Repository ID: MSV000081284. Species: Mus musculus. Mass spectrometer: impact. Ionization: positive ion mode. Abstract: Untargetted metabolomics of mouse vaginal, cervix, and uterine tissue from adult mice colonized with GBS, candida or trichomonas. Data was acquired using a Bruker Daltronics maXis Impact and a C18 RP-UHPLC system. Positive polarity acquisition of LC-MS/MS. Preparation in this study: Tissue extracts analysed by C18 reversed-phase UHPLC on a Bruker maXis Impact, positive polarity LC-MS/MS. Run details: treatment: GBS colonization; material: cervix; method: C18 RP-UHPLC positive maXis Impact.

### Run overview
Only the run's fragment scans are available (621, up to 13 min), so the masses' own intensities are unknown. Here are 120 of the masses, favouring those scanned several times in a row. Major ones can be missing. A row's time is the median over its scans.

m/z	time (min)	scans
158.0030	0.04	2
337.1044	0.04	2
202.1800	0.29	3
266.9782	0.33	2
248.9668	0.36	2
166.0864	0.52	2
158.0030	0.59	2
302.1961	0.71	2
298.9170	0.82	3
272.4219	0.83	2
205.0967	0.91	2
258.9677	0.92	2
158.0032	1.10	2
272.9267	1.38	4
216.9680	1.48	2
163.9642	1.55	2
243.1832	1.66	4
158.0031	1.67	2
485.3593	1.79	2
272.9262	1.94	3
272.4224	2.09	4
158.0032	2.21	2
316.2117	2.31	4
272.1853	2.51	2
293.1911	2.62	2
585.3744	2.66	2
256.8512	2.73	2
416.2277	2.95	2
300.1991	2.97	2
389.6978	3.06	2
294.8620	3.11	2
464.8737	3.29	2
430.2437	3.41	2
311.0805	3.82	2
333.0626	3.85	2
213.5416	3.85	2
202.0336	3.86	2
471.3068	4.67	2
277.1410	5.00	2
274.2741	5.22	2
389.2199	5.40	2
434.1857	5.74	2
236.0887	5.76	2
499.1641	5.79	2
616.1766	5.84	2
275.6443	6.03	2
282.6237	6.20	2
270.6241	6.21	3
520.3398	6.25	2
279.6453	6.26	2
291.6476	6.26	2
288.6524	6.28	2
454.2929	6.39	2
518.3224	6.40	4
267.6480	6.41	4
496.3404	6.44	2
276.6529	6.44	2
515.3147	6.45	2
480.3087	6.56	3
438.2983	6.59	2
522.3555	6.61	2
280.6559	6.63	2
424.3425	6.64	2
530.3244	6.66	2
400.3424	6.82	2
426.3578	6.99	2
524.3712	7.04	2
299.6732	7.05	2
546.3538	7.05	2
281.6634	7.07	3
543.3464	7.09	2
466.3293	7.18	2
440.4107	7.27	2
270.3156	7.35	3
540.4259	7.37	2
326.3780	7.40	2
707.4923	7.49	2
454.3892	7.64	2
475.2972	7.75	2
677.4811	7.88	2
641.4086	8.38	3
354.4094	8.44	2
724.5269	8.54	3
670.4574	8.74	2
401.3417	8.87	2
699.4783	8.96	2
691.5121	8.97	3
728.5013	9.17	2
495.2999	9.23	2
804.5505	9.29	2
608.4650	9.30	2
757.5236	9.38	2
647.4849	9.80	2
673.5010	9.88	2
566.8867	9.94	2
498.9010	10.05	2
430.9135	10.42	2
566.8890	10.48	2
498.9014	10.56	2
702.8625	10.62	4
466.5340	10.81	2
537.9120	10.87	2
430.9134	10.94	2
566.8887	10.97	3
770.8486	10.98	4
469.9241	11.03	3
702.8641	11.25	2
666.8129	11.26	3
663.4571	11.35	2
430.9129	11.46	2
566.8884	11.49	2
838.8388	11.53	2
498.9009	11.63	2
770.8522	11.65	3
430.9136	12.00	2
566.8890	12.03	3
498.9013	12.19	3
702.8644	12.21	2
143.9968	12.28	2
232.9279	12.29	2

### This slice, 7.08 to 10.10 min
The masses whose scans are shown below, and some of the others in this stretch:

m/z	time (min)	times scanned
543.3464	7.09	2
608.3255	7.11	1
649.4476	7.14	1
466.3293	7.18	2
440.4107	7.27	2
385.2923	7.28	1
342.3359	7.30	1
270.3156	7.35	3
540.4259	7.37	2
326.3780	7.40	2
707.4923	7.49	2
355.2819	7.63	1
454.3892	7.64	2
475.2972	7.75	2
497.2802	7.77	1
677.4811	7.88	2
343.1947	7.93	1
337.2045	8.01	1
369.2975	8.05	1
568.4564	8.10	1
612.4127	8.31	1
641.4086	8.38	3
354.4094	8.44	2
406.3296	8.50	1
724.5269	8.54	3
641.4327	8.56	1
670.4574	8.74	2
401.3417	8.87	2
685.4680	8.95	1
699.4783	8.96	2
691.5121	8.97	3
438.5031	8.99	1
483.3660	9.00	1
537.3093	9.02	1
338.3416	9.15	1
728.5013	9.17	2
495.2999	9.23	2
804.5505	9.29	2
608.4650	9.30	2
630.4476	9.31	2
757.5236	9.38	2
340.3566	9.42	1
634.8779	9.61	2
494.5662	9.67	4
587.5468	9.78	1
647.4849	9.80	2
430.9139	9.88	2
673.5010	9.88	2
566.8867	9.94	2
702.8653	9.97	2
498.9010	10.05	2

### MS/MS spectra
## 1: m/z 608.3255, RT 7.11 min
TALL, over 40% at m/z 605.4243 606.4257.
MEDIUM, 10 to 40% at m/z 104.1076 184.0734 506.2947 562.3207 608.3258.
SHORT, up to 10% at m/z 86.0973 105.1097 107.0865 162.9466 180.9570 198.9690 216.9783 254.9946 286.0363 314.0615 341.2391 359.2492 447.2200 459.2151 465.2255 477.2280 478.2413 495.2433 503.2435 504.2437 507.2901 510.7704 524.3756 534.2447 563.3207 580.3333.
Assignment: Losses from the precursor: CH2O2 to 562.3207.

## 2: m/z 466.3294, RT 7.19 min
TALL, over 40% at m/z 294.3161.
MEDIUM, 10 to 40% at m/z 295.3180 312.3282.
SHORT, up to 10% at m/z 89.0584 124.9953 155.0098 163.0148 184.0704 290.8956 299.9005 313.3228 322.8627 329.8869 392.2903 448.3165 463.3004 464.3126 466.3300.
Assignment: Likely the lipid LPE O-18:1 (C23H48NO6P, [M+H]+). This scan alone may not settle the call. (p = 0.84).
Peaks: 466.3300 = precursor; 294.3161 = C20H40N+ (C3H9O6P lost); 155.0098 = C3H8O5P+

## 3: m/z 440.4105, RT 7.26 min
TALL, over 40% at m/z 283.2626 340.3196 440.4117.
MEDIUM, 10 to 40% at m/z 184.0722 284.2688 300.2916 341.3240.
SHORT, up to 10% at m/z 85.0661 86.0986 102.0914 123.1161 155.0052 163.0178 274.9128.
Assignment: Ion formula C27H54NO3+; adduct and structure open. This scan alone may not settle the call.

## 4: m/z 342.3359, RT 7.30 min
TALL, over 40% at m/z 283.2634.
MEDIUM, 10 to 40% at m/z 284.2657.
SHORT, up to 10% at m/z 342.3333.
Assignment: Likely hexadecanoylcholine, CCCCCCCCCCCCCCCC(=O)OCC[N+](C)(C)C or a close isomer (C21H44NO2, [M]+). (p = 0.73).
Peaks: 342.3333 = precursor; 283.2634 = C18H35O2+ (C3H9N lost)

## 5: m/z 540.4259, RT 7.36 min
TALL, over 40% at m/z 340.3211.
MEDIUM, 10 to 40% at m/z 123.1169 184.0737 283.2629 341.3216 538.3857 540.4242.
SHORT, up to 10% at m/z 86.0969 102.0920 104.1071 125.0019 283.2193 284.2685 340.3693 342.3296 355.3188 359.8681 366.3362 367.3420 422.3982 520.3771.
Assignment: No confident match or formula.

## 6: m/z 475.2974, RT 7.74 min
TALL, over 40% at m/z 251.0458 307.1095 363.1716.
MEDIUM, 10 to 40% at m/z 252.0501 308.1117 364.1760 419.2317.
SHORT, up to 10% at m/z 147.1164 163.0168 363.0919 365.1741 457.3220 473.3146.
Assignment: [M+H]+ of C28H43O4P; best candidate, uncertain: bis(2,4-ditert-butylphenyl) hydrogen phosphate, CC(C)(C)c1ccc(OP(=O)(O)Oc2ccc(C(C)(C)C)cc2C(C)(C)C)c(C(C)(C)C)c1. This scan alone may not settle the call. (p = 0.64).
Peaks: 363.1716 = C20H28O4P+ (C8H16 lost); 307.1095 = C16H20O4P+ (C12H24 lost)
Candidates for C28H43O4P [M+H]+, with the chance of each: bis(2,4-ditert-butylphenyl) hydrogen phosphate, CC(C)(C)c1ccc(OP(=O)(O)Oc2ccc(C(C)(C)C)cc2C(C)(C)C)c(C(C)(C)C)c1: 64%; other: 36%

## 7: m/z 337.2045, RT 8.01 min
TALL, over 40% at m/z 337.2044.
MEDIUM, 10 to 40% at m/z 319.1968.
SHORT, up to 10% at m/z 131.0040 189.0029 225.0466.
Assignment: Best ion formula, uncertain: C19H30ClN2O+. This scan alone may not settle the call.

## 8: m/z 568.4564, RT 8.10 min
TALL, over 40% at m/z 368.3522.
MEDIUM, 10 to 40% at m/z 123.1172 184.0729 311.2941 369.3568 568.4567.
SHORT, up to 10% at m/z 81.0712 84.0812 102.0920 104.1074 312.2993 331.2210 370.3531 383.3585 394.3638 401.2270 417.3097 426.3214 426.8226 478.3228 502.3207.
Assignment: Likely formula C33H61NO6 ([M+H]+, ion C33H62NO6+). (p = 0.82).
Peaks: 568.4567 = precursor; 426.3214 = C24H44NO5+ (C9H18O lost); 368.3522 = C23H46NO2+; 311.2941 = C20H39O2+; 123.1172 = C9H15+; 84.0812 = C5H10N+
Candidates for C33H61NO6 [M+H]+, with the chance of each: CCCCCCCCCCCCCCCCCC(=O)OCCN1C(C)(C)CC(OC(=O)CCC(=O)O)CC1(C)C (in silico): 21%; other: 79%

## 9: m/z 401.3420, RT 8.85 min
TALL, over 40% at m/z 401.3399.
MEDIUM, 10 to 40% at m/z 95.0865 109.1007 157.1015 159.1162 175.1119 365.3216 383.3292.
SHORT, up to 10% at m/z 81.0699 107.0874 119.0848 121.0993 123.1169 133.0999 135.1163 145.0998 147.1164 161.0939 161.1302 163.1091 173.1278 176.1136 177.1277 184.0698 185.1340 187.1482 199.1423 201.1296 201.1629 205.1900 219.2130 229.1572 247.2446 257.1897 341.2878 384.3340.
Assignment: Ion formula C27H45O2+; adduct and structure open. This scan alone may not settle the call.

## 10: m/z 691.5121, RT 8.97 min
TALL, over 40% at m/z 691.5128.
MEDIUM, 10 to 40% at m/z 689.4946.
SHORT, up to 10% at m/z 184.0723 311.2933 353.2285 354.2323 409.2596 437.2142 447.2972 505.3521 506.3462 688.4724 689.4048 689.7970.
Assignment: Likely formula C39H72O8 ([M+Na]+, ion C39H72NaO8+).

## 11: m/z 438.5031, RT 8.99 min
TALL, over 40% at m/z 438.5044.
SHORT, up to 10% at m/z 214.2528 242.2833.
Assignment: Ion formula C30H64N+; adduct and structure open. This scan alone may not settle the call.

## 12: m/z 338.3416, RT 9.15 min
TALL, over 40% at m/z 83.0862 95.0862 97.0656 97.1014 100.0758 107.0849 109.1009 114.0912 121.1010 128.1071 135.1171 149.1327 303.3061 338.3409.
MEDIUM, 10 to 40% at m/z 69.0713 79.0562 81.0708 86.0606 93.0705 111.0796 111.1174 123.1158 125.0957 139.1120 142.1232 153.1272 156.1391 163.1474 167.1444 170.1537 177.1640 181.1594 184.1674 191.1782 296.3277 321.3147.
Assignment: Likely formula C22H43NO ([M+H]+, ion C22H44NO+). (p = 0.97).
Peaks: 338.3409 = precursor; 321.3147 = C22H41O+ (NH3 lost); 303.3061 = C22H39+ (H2O + NH3 lost); 181.1594 = C12H21O+ (C10H23N lost); 177.1640 = C13H21+; 170.1537 = C10H20NO+ (C12H24 lost); 156.1391 = C9H18NO+ (C13H26 lost); 153.1272 = C10H17O+ (C12H27N lost); 149.1327 = C11H17+; 142.1232 = C8H16NO+ (C14H28 lost); 139.1120 = C9H15O+ (C13H29N lost); 135.1171 = C10H15+; 128.1071 = C7H14NO+; 125.0957 = C8H13O+; 121.1010 = C9H13+; 114.0912 = C6H12NO+; 111.1174 = C8H15+; 109.1009 = C8H13+; 107.0849 = C8H11+; 100.0758 = C5H10NO+; 97.1014 = C7H13+; 97.0656 = C6H9O+; 95.0862 = C7H11+; 93.0705 = C7H9+; 86.0606 = C4H8NO+; 83.0862 = C6H11+; 81.0708 = C6H9+

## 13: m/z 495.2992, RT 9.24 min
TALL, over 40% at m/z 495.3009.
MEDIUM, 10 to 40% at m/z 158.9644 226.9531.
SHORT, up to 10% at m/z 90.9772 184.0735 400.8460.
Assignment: Ion formula C29H45NaO3P+; adduct and structure open. This ion alone may not settle the call.

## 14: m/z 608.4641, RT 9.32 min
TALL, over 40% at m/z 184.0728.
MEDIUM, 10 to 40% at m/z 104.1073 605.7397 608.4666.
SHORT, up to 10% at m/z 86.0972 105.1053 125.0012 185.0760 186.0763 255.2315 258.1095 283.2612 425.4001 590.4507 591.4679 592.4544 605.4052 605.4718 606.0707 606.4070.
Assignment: lysophosphatidylcholine; LPC 24:0; C32H66NO7P; [M+H]+. The spectrum gives chain length, not branching or attachment site.
Peaks: 608.4666 = precursor; 184.0728 = C5H15NO4P+; 104.1073 = C5H14NO+

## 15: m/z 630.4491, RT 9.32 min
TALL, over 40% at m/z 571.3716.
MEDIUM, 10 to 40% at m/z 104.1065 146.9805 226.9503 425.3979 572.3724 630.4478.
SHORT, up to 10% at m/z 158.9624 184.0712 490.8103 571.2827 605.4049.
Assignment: Comes out with scan 14, and together they fit one molecule, C32H66NO7P, as [M+H]+ there and [M+Na]+ here. That would make the ion C32H66NNaO7P+.

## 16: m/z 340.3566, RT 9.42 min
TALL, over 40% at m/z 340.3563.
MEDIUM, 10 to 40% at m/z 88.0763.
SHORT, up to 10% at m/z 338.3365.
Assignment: Likely formula C22H45NO ([M+H]+, ion C22H46NO+). This scan alone may not settle the call. (p = 0.90).
Peaks: 340.3563 = precursor; 88.0763 = C4H10NO+
Candidates for C22H45NO [M+H]+, with the chance of each: N-octadecylbutanamide, CCCCCCCCCCCCCCCCCCNC(=O)CCC: 32%; 4-octadecylmorpholine, CCCCCCCCCCCCCCCCCCN1CCOCC1: 4%; Docosanamide, CCCCCCCCCCCCCCCCCCCCCC(N)=O: 3%; 2-methyl-N-octadecylpropanamide, CCCCCCCCCCCCCCCCCCNC(=O)C(C)C: 3%; other: 58%

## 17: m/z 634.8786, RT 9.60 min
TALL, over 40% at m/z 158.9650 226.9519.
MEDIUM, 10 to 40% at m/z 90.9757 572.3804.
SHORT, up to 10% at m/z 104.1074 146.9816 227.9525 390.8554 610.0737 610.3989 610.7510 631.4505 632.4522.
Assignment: Reads as salt cluster ion. (p = 0.80)

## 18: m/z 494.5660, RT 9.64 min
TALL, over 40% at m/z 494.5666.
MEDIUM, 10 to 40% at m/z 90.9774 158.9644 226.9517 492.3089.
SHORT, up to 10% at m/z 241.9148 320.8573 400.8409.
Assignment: Reads as inorganic or metal-containing ion. (p = 0.80)

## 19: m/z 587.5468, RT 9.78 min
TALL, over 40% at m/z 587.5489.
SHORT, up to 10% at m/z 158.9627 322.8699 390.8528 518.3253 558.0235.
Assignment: Reads as inorganic or metal-containing ion. This scan alone may not settle the call. (p = 0.78)

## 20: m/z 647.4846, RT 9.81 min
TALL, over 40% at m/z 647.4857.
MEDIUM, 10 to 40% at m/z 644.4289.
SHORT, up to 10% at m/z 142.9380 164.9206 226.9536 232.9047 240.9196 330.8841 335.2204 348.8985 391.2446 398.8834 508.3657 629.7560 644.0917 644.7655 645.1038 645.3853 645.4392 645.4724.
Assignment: Best ion formula, uncertain: C37H68NaO7+. This scan alone may not settle the call.

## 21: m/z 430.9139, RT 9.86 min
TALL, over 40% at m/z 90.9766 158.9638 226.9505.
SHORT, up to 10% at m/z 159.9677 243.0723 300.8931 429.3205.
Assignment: Reads as salt cluster ion. (p = 0.84)

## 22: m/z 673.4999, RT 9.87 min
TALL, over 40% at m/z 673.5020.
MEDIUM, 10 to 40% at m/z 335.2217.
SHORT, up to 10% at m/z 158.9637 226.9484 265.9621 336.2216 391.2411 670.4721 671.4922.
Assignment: Best ion formula, uncertain: C39H70NaO7+. This scan alone may not settle the call.

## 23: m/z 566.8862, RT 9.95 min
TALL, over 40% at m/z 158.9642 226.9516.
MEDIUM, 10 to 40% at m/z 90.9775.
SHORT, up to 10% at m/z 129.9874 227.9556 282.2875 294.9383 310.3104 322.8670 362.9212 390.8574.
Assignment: Reads as salt cluster ion. (p = 0.80)

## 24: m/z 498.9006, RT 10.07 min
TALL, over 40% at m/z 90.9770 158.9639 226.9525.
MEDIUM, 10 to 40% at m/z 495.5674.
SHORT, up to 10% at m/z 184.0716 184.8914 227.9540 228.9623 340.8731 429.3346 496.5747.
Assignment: Reads as salt cluster ion. (p = 0.96)

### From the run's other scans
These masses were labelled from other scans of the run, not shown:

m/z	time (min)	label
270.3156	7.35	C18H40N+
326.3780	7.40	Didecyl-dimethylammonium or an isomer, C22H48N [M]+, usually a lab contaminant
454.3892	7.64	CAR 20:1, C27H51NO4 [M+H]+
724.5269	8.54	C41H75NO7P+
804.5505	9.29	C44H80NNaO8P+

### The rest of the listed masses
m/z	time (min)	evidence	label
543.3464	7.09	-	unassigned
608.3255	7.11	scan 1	unassigned
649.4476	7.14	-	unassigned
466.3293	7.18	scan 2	likely LPE O-18:1, C23H48NO6P [M+H]+
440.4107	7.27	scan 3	probably C27H54NO3+
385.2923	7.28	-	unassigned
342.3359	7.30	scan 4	likely hexadecanoylcholine or an isomer, C21H44NO2 [M]+
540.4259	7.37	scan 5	unassigned
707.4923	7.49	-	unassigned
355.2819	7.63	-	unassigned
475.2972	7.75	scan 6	tentatively bis(2,4-ditert-butylphenyl) hydrogen phosphate, C28H43O4P [M+H]+, usually a lab contaminant
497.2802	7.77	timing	probably [M+Na]+ of the molecule that gives 475.2972 (C28H43O4P), usually a lab contaminant
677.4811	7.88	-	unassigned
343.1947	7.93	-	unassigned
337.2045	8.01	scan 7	tentatively C19H30ClN2O+
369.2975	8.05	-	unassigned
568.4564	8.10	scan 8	probably C33H61NO6 [M+H]+
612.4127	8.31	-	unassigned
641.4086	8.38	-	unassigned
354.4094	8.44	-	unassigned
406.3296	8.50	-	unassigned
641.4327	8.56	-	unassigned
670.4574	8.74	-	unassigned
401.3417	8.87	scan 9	probably C27H45O2+
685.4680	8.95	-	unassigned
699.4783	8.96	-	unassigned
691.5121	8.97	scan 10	probably C39H72O8 [M+Na]+
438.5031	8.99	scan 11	probably C30H64N+
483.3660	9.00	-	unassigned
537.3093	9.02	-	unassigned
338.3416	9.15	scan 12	probably C22H43NO [M+H]+
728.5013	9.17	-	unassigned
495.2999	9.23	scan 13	probably C29H45NaO3P+
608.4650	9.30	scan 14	LPC 24:0, C32H66NO7P [M+H]+
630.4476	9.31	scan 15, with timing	probably [M+Na]+ of the molecule that gives 608.4650 (LPC 24:0)
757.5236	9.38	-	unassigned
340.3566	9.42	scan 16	probably C22H45NO [M+H]+
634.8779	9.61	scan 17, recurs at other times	probably a salt cluster ion (perhaps background, or a peak's tail)
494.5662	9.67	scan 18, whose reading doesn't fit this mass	unassigned
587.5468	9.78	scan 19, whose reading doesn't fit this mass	unassigned
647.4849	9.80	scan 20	tentatively C37H68NaO7+
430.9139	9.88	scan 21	probably a salt cluster ion
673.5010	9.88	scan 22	tentatively C39H70NaO7+
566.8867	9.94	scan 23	probably a salt cluster ion
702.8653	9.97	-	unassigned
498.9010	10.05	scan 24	probably a salt cluster ion

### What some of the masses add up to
- At 7.75 min, 2 masses probably come from one molecule, tentatively bis(2,4-ditert-butylphenyl) hydrogen phosphate (C28H43O4P), usually a lab contaminant: 475.2972 [M+H]+ and 497.2802 [M+Na]+.
- At 9.30 min, 2 masses probably come from one molecule, LPC 24:0 (C32H66NO7P): 608.4650 [M+H]+ and 630.4476 [M+Na]+.